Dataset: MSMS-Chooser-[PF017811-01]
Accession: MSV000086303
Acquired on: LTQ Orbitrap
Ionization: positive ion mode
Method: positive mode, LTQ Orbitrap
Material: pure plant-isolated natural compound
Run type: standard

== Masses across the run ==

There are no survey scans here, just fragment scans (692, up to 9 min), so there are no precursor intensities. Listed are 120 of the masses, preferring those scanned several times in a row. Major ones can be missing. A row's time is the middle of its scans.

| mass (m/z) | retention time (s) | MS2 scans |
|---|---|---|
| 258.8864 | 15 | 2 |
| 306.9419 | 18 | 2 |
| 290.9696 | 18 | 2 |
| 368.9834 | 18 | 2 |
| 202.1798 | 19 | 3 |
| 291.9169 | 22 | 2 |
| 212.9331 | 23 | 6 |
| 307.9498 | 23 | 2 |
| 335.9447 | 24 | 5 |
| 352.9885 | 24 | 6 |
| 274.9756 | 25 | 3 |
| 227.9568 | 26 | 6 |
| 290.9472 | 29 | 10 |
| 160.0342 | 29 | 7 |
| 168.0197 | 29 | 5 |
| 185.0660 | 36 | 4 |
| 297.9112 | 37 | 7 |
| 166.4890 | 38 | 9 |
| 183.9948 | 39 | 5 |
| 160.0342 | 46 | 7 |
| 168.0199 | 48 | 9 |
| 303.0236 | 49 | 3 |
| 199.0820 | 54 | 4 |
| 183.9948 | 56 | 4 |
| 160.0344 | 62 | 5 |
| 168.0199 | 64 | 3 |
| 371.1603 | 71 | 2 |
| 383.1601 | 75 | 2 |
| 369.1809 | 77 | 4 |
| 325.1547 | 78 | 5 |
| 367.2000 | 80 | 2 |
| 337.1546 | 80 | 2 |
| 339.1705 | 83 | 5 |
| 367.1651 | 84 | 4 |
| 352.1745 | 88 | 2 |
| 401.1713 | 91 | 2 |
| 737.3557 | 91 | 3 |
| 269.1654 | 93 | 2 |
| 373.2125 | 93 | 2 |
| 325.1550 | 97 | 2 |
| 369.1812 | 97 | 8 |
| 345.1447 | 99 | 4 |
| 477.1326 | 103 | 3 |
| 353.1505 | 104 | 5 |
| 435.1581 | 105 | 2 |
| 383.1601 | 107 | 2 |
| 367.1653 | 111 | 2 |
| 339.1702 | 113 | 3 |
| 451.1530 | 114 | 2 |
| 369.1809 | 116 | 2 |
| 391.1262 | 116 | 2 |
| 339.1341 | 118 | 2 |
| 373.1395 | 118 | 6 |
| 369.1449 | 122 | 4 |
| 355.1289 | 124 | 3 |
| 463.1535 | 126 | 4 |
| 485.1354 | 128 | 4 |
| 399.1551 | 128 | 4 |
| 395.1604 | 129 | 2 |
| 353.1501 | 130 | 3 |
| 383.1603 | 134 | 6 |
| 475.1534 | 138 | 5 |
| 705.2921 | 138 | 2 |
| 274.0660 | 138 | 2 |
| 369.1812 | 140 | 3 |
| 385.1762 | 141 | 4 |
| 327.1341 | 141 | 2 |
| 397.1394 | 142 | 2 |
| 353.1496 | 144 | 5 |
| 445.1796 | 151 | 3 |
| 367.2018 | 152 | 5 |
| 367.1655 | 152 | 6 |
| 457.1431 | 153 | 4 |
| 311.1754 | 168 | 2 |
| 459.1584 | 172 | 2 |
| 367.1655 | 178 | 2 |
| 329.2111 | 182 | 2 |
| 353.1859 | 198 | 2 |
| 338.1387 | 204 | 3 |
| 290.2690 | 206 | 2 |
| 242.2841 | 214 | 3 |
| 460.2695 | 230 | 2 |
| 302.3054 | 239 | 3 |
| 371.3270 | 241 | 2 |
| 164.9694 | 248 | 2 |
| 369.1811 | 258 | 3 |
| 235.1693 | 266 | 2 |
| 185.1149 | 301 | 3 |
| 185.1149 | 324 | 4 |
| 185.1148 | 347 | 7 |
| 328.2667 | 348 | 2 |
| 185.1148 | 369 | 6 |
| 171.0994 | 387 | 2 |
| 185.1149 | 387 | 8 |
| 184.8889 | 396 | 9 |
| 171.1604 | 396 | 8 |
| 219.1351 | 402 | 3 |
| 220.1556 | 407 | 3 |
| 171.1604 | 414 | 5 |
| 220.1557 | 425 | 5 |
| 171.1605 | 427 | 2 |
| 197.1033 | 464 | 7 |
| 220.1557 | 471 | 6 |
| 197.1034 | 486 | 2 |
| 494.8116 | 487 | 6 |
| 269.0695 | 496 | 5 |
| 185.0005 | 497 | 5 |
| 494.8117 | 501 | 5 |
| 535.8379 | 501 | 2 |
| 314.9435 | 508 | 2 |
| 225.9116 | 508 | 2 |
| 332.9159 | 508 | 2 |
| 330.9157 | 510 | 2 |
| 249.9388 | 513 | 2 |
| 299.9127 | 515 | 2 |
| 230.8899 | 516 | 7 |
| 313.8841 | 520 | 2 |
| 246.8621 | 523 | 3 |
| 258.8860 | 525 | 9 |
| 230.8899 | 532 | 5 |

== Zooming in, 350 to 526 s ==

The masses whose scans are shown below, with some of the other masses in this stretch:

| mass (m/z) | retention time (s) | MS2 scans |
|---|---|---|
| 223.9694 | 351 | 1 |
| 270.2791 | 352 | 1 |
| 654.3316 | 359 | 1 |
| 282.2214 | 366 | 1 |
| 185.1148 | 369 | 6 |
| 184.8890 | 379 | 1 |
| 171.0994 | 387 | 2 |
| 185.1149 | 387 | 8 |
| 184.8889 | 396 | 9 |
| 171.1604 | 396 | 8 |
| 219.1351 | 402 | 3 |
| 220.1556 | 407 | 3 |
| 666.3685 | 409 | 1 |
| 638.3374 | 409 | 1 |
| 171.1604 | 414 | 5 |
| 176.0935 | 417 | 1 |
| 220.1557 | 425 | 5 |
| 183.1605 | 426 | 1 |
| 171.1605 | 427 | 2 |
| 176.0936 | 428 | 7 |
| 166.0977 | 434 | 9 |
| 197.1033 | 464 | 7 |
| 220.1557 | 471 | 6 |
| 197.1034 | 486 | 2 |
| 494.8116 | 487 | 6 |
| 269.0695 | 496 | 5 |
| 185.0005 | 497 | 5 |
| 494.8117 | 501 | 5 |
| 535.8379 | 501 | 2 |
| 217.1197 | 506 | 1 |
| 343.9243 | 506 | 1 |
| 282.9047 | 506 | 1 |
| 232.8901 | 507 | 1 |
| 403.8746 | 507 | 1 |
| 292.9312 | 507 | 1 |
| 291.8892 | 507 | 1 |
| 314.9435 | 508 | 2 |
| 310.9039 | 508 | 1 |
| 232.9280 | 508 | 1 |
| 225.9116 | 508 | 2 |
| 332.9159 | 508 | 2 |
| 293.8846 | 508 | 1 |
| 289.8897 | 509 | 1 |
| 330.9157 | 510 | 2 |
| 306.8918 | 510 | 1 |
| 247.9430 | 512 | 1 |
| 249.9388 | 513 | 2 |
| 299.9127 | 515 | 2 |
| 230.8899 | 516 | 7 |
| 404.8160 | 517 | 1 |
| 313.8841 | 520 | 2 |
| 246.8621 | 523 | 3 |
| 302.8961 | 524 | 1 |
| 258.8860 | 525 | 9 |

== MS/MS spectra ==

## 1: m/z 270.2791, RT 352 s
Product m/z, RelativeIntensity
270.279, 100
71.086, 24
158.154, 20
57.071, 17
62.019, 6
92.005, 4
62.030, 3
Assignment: C17H36NO+; most likely C17H35NO as [M+H]+. No structure assigned.
Candidates for C17H35NO [M+H]+, with the chance of each:
  N,N-bis(2-ethylhexyl)formamide, CCCCC(CC)CN(C=O)CC(CC)CCCC, p=0.28
  N,N-dioctylformamide, CCCCCCCCN(C=O)CCCCCCCC, p=0.06
  N-octylnonanamide, CCCCCCCCNC(=O)CCCCCCCC, p=0.04
  something else, p=0.62
Assigned peaks:
  57.071 = C4H9+
  71.086 = C5H11+
  158.154 = C9H20NO+
  270.279 = precursor

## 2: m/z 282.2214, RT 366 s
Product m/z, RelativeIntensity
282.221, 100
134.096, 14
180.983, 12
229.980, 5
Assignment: C20H28N+; most likely C20H27N as [M+H]+. No structure assigned.

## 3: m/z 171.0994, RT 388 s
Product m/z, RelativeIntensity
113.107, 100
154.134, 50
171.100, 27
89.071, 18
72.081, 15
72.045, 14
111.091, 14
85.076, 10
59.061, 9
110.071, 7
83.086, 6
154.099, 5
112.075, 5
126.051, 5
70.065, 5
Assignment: Fragments with one fitting formula: 113.107 C6H13N2+, 111.091 C6H11N2+.

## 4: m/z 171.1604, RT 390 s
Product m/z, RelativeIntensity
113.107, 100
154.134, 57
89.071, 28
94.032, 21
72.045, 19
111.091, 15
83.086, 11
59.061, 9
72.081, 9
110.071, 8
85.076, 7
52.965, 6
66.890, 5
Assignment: C8H19N4+; most likely C8H18N4 as [M+H]+. No structure assigned.
Assigned peaks:
  59.061 = C2H7N2+
  72.081 = C4H10N+ (C4H9N3 lost)
  83.086 = C6H11+ (C2H8N4 lost)
  85.076 = C4H9N2+ (C4H10N2 lost)
  111.091 = C6H11N2+ (C2H8N2 lost)
  113.107 = C6H13N2+ (C2H6N2 lost)
  154.134 = C8H16N3+ (NH3 lost)

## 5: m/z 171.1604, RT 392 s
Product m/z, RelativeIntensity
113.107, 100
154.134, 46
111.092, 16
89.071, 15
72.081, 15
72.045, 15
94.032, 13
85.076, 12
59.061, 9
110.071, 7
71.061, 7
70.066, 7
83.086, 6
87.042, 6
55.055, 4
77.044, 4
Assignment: C8H19N4+; most likely C8H18N4 as [M+H]+. No structure assigned.
Assigned peaks:
  55.055 = C4H7+
  59.061 = C2H7N2+
  70.066 = C4H8N+
  71.061 = C3H7N2+
  72.081 = C4H10N+ (C4H9N3 lost)
  83.086 = C6H11+ (C2H8N4 lost)
  85.076 = C4H9N2+ (C4H10N2 lost)
  111.092 = C6H11N2+ (C2H8N2 lost)
  113.107 = C6H13N2+ (C2H6N2 lost)
  154.134 = C8H16N3+ (NH3 lost)

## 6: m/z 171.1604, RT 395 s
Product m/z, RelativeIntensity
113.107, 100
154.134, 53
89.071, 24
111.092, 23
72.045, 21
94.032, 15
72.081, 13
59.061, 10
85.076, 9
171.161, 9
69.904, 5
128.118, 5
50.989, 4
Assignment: C8H19N4+; most likely C8H18N4 as [M+H]+. No structure assigned.
Assigned peaks:
  59.061 = C2H7N2+
  72.081 = C4H10N+ (C4H9N3 lost)
  85.076 = C4H9N2+ (C4H10N2 lost)
  111.092 = C6H11N2+ (C2H8N2 lost)
  113.107 = C6H13N2+ (C2H6N2 lost)
  128.118 = C6H14N3+ (C2H5N lost)
  154.134 = C8H16N3+ (NH3 lost)
  171.161 = precursor

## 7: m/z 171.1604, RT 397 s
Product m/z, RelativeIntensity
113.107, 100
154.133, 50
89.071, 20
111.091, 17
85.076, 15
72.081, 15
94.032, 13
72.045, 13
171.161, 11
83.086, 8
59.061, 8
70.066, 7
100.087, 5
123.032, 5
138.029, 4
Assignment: C8H19N4+; most likely C8H18N4 as [M+H]+. No structure assigned.
Assigned peaks:
  59.061 = C2H7N2+
  70.066 = C4H8N+
  72.081 = C4H10N+ (C4H9N3 lost)
  83.086 = C6H11+ (C2H8N4 lost)
  85.076 = C4H9N2+ (C4H10N2 lost)
  100.087 = C4H10N3+ (C4H9N lost)
  111.091 = C6H11N2+ (C2H8N2 lost)
  113.107 = C6H13N2+ (C2H6N2 lost)
  154.133 = C8H16N3+ (NH3 lost)
  171.161 = precursor

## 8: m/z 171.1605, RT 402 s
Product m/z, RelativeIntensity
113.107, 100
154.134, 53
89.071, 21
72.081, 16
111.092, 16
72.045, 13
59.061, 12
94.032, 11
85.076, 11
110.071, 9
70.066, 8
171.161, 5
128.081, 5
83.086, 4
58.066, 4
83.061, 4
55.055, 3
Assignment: C8H19N4+; most likely C8H18N4 as [M+H]+. No structure assigned.
Assigned peaks:
  58.066 = C3H8N+
  59.061 = C2H7N2+
  70.066 = C4H8N+
  72.081 = C4H10N+ (C4H9N3 lost)
  83.086 = C6H11+ (C2H8N4 lost)
  85.076 = C4H9N2+ (C4H10N2 lost)
  111.092 = C6H11N2+ (C2H8N2 lost)
  113.107 = C6H13N2+ (C2H6N2 lost)
  154.134 = C8H16N3+ (NH3 lost)
  171.161 = precursor

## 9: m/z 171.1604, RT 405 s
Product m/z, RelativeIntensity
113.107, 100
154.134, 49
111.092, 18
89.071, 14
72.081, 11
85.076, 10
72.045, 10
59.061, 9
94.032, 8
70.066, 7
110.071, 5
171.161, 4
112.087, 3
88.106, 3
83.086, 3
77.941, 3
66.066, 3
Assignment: C8H19N4+; most likely C8H18N4 as [M+H]+. No structure assigned.
Assigned peaks:
  59.061 = C2H7N2+
  70.066 = C4H8N+
  72.081 = C4H10N+ (C4H9N3 lost)
  85.076 = C4H9N2+ (C4H10N2 lost)
  111.092 = C6H11N2+ (C2H8N2 lost)
  113.107 = C6H13N2+ (C2H6N2 lost)
  154.134 = C8H16N3+ (NH3 lost)
  171.161 = precursor

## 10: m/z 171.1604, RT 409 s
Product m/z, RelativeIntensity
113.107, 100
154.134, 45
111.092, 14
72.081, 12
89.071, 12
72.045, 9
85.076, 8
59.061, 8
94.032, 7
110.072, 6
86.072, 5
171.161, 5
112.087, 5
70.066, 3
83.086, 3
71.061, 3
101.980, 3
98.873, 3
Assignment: C8H19N4+; most likely C8H18N4 as [M+H]+. No structure assigned.
Assigned peaks:
  59.061 = C2H7N2+
  72.081 = C4H10N+ (C4H9N3 lost)
  85.076 = C4H9N2+ (C4H10N2 lost)
  86.072 = C3H8N3+ (C5H11N lost)
  111.092 = C6H11N2+ (C2H8N2 lost)
  112.087 = C5H10N3+ (C3H9N lost)
  113.107 = C6H13N2+ (C2H6N2 lost)
  154.134 = C8H16N3+ (NH3 lost)
  171.161 = precursor

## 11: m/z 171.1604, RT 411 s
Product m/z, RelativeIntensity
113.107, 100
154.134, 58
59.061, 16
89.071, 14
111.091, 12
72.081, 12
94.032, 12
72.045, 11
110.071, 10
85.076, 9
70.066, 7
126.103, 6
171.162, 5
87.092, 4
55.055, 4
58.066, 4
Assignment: C8H19N4+; most likely C8H18N4 as [M+H]+. No structure assigned.
Assigned peaks:
  59.061 = C2H7N2+
  70.066 = C4H8N+
  72.081 = C4H10N+ (C4H9N3 lost)
  85.076 = C4H9N2+ (C4H10N2 lost)
  87.092 = C4H11N2+ (C4H8N2 lost)
  111.091 = C6H11N2+ (C2H8N2 lost)
  113.107 = C6H13N2+ (C2H6N2 lost)
  126.103 = C6H12N3+ (C2H7N lost)
  154.134 = C8H16N3+ (NH3 lost)
  171.162 = precursor

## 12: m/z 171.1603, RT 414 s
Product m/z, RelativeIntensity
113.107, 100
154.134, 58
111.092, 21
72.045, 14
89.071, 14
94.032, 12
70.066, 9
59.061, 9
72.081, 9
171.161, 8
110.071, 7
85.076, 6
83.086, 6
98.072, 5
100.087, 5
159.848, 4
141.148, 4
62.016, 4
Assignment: C8H19N4+; most likely C8H18N4 as [M+H]+. No structure assigned.
Assigned peaks:
  59.061 = C2H7N2+
  70.066 = C4H8N+
  72.081 = C4H10N+ (C4H9N3 lost)
  83.086 = C6H11+ (C2H8N4 lost)
  85.076 = C4H9N2+ (C4H10N2 lost)
  98.072 = C4H8N3+ (C4H11N lost)
  100.087 = C4H10N3+ (C4H9N lost)
  111.092 = C6H11N2+ (C2H8N2 lost)
  113.107 = C6H13N2+ (C2H6N2 lost)
  154.134 = C8H16N3+ (NH3 lost)
  171.161 = precursor

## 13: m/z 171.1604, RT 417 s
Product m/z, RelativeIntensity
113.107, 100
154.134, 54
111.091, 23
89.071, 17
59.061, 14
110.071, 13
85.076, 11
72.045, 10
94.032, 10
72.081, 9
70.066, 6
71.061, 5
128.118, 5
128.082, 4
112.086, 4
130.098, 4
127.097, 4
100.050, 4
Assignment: C8H19N4+; most likely C8H18N4 as [M+H]+. No structure assigned.
Assigned peaks:
  59.061 = C2H7N2+
  70.066 = C4H8N+
  71.061 = C3H7N2+
  72.081 = C4H10N+ (C4H9N3 lost)
  85.076 = C4H9N2+ (C4H10N2 lost)
  111.091 = C6H11N2+ (C2H8N2 lost)
  113.107 = C6H13N2+ (C2H6N2 lost)
  128.118 = C6H14N3+ (C2H5N lost)
  154.134 = C8H16N3+ (NH3 lost)

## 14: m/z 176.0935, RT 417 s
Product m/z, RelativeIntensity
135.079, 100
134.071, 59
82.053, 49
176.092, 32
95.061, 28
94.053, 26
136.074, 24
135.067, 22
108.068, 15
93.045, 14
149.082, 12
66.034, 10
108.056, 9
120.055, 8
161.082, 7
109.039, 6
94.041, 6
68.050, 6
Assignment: The ion is C8H10N5+.
Assigned peaks:
  66.034 = C4H4N+
  68.050 = C4H6N+
  93.045 = C5H5N2+ (C3H5N3 lost)
  94.041 = C4H4N3+ (C4H6N2 lost)
  94.053 = C5H6N2+•
  95.061 = C5H7N2+ (C3H3N3 lost)
  108.056 = C5H6N3+ (C3H4N2 lost)
  108.068 = C6H8N2+•
  120.055 = C6H6N3+ (C2H4N2 lost)
  134.071 = C7H8N3+ (CH2N2 lost)
  135.067 = C6H7N4+ (C2H3N lost)
  135.079 = C7H9N3+•
  136.074 = C6H8N4+•
  149.082 = C7H9N4+ (HCN lost)
  176.092 = precursor

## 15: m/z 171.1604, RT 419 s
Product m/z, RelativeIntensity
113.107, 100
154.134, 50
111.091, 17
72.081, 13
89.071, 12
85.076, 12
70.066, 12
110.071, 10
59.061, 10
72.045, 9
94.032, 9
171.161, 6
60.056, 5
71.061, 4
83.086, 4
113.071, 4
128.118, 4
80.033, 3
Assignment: C8H19N4+; most likely C8H18N4 as [M+H]+. No structure assigned.
Assigned peaks:
  59.061 = C2H7N2+
  70.066 = C4H8N+
  71.061 = C3H7N2+
  72.081 = C4H10N+ (C4H9N3 lost)
  83.086 = C6H11+ (C2H8N4 lost)
  85.076 = C4H9N2+ (C4H10N2 lost)
  111.091 = C6H11N2+ (C2H8N2 lost)
  113.107 = C6H13N2+ (C2H6N2 lost)
  154.134 = C8H16N3+ (NH3 lost)
  171.161 = precursor

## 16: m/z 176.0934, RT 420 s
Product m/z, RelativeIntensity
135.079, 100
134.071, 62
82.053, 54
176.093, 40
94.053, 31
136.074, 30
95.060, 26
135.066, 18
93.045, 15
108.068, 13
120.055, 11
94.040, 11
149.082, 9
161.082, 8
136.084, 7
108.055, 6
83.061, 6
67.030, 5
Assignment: The ion is C8H10N5+.
Assigned peaks:
  67.030 = C3H3N2+
  83.061 = C4H7N2+ (C4H3N3 lost)
  93.045 = C5H5N2+ (C3H5N3 lost)
  94.040 = C4H4N3+ (C4H6N2 lost)
  94.053 = C5H6N2+•
  95.060 = C5H7N2+ (C3H3N3 lost)
  108.055 = C5H6N3+ (C3H4N2 lost)
  108.068 = C6H8N2+•
  120.055 = C6H6N3+ (C2H4N2 lost)
  134.071 = C7H8N3+ (CH2N2 lost)
  135.066 = C6H7N4+ (C2H3N lost)
  135.079 = C7H9N3+•
  136.074 = C6H8N4+•
  149.082 = C7H9N4+ (HCN lost)
  176.093 = precursor

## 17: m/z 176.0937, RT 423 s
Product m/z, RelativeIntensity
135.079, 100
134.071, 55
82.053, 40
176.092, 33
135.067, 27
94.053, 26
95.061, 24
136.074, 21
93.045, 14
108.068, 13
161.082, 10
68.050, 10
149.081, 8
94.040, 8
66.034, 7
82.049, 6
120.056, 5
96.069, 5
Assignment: The ion is C8H10N5+.
Assigned peaks:
  66.034 = C4H4N+
  68.050 = C4H6N+
  93.045 = C5H5N2+ (C3H5N3 lost)
  94.040 = C4H4N3+ (C4H6N2 lost)
  94.053 = C5H6N2+•
  95.061 = C5H7N2+ (C3H3N3 lost)
  108.068 = C6H8N2+•
  120.056 = C6H6N3+ (C2H4N2 lost)
  134.071 = C7H8N3+ (CH2N2 lost)
  135.067 = C6H7N4+ (C2H3N lost)
  135.079 = C7H9N3+•
  136.074 = C6H8N4+•
  149.081 = C7H9N4+ (HCN lost)
  176.092 = precursor

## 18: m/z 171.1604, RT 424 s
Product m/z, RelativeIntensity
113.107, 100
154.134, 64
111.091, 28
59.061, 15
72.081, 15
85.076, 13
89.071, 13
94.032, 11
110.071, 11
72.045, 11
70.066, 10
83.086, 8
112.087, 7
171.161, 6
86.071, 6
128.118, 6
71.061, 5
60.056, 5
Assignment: C8H19N4+; most likely C8H18N4 as [M+H]+. No structure assigned.
Assigned peaks:
  59.061 = C2H7N2+
  70.066 = C4H8N+
  71.061 = C3H7N2+
  72.081 = C4H10N+ (C4H9N3 lost)
  83.086 = C6H11+ (C2H8N4 lost)
  85.076 = C4H9N2+ (C4H10N2 lost)
  86.071 = C3H8N3+ (C5H11N lost)
  111.091 = C6H11N2+ (C2H8N2 lost)
  112.087 = C5H10N3+ (C3H9N lost)
  113.107 = C6H13N2+ (C2H6N2 lost)
  128.118 = C6H14N3+ (C2H5N lost)
  154.134 = C8H16N3+ (NH3 lost)
  171.161 = precursor

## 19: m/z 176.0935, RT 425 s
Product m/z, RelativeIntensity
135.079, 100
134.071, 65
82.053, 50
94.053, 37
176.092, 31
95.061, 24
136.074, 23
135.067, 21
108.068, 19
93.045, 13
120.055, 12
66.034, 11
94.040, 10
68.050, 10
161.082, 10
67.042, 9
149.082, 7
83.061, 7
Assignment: The ion is C8H10N5+.
Assigned peaks:
  66.034 = C4H4N+
  68.050 = C4H6N+
  83.061 = C4H7N2+ (C4H3N3 lost)
  93.045 = C5H5N2+ (C3H5N3 lost)
  94.040 = C4H4N3+ (C4H6N2 lost)
  94.053 = C5H6N2+•
  95.061 = C5H7N2+ (C3H3N3 lost)
  108.068 = C6H8N2+•
  120.055 = C6H6N3+ (C2H4N2 lost)
  134.071 = C7H8N3+ (CH2N2 lost)
  135.067 = C6H7N4+ (C2H3N lost)
  135.079 = C7H9N3+•
  136.074 = C6H8N4+•
  149.082 = C7H9N4+ (HCN lost)
  176.092 = precursor

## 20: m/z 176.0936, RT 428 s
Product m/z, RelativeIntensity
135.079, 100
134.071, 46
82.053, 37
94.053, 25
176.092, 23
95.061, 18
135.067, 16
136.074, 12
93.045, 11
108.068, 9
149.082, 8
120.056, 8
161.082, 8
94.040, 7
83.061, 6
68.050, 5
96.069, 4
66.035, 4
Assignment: The ion is C8H10N5+.
Assigned peaks:
  68.050 = C4H6N+
  83.061 = C4H7N2+ (C4H3N3 lost)
  93.045 = C5H5N2+ (C3H5N3 lost)
  94.040 = C4H4N3+ (C4H6N2 lost)
  94.053 = C5H6N2+•
  95.061 = C5H7N2+ (C3H3N3 lost)
  120.056 = C6H6N3+ (C2H4N2 lost)
  134.071 = C7H8N3+ (CH2N2 lost)
  135.067 = C6H7N4+ (C2H3N lost)
  135.079 = C7H9N3+•
  149.082 = C7H9N4+ (HCN lost)
  176.092 = precursor

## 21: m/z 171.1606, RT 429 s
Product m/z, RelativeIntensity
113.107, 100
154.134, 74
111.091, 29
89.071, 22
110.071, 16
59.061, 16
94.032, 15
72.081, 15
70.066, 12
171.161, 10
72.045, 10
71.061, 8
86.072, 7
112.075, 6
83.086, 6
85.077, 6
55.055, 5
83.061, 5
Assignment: C8H19N4+; most likely C8H18N4 as [M+H]+. No structure assigned.
Assigned peaks:
  55.055 = C4H7+
  59.061 = C2H7N2+
  70.066 = C4H8N+
  71.061 = C3H7N2+
  72.081 = C4H10N+ (C4H9N3 lost)
  83.061 = C4H7N2+ (C4H12N2 lost)
  83.086 = C6H11+ (C2H8N4 lost)
  85.077 = C4H9N2+ (C4H10N2 lost)
  86.072 = C3H8N3+ (C5H11N lost)
  111.091 = C6H11N2+ (C2H8N2 lost)
  113.107 = C6H13N2+ (C2H6N2 lost)
  154.134 = C8H16N3+ (NH3 lost)
  171.161 = precursor

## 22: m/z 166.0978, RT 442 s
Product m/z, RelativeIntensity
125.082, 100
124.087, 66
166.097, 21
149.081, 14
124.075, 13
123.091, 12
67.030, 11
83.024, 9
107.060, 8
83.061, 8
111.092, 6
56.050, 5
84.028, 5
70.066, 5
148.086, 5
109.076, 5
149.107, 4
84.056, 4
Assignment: C8H12N3O+; most likely C8H11N3O as [M+H]+. No structure assigned.

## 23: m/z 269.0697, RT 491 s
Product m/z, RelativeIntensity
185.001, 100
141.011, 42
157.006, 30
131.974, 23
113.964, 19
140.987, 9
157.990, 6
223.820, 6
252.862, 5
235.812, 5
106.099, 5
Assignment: Probably not a sample metabolite as such: iron adduct ion, FeC9H17N4O2+.

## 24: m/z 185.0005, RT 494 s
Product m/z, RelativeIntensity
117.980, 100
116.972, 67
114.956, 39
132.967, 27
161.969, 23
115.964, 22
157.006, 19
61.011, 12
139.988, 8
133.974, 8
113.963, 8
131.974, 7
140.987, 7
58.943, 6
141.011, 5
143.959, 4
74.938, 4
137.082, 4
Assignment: Likely inorganic or metal-containing ion.

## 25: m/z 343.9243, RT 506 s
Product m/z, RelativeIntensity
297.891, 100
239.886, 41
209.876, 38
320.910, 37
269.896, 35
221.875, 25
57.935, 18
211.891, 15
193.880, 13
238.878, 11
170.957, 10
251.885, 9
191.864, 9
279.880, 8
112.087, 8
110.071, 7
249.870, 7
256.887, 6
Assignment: Likely inorganic or metal-containing ion.

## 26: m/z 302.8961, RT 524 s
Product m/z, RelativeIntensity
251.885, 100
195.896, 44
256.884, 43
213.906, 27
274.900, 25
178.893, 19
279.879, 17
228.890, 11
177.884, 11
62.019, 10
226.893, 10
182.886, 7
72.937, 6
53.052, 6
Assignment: Likely inorganic or metal-containing ion.

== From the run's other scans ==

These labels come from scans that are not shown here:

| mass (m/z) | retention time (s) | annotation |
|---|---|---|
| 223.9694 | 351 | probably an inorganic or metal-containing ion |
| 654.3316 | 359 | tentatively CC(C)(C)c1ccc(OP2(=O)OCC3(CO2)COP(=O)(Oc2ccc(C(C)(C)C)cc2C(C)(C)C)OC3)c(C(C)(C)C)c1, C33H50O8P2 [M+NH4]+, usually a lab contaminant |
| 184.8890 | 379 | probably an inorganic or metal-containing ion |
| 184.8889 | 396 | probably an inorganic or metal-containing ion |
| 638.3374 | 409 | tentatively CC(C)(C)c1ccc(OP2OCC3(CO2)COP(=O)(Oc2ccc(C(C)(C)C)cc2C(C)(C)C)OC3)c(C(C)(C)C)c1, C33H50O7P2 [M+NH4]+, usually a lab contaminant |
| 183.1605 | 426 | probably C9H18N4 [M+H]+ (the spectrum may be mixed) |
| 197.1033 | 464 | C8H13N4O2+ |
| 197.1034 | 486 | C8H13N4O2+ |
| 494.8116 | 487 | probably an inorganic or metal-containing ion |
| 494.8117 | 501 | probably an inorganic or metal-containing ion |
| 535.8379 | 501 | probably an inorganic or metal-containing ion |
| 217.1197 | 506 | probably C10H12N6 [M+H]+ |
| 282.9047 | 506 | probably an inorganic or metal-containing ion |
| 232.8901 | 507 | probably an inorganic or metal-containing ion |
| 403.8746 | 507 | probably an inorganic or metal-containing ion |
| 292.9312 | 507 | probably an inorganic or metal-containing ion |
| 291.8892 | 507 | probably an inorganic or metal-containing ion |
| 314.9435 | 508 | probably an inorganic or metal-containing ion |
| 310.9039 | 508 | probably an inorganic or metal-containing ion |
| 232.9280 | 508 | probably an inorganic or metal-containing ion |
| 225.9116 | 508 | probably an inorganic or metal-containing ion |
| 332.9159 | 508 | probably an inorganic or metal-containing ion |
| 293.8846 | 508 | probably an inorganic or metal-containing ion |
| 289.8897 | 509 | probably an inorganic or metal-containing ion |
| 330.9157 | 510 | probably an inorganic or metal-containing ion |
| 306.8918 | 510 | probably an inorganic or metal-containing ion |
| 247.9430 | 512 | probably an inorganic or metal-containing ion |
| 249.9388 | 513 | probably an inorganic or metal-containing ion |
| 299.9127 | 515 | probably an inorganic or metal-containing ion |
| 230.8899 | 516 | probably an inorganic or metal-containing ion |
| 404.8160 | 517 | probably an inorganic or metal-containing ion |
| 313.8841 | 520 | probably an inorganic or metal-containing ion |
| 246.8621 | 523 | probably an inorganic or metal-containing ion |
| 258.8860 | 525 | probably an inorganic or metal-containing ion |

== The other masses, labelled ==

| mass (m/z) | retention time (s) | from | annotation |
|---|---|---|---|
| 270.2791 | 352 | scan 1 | probably C17H35NO [M+H]+ |
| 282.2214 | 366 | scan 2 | probably C20H27N [M+H]+ |
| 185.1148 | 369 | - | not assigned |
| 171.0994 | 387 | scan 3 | not assigned |
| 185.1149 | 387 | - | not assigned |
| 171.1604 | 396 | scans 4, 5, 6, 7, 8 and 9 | probably C8H18N4 [M+H]+ |
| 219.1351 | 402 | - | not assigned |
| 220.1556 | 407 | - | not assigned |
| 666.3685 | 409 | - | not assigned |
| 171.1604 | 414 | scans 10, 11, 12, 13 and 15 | probably C8H18N4 [M+H]+ |
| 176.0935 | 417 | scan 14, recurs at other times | C8H10N5+ (perhaps background, or a peak's tail) |
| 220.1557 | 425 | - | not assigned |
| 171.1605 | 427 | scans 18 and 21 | probably C8H18N4 [M+H]+ |
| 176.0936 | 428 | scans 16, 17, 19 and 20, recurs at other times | C8H10N5+ (perhaps background, or a peak's tail) |
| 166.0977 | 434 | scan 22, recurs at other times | probably C8H11N3O [M+H]+ (perhaps background, or a peak's tail) |
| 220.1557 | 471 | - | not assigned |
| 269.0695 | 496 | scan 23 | probably an iron adduct ion |
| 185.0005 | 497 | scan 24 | probably an inorganic or metal-containing ion |
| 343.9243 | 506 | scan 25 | probably an inorganic or metal-containing ion |
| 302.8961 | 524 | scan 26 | probably an inorganic or metal-containing ion |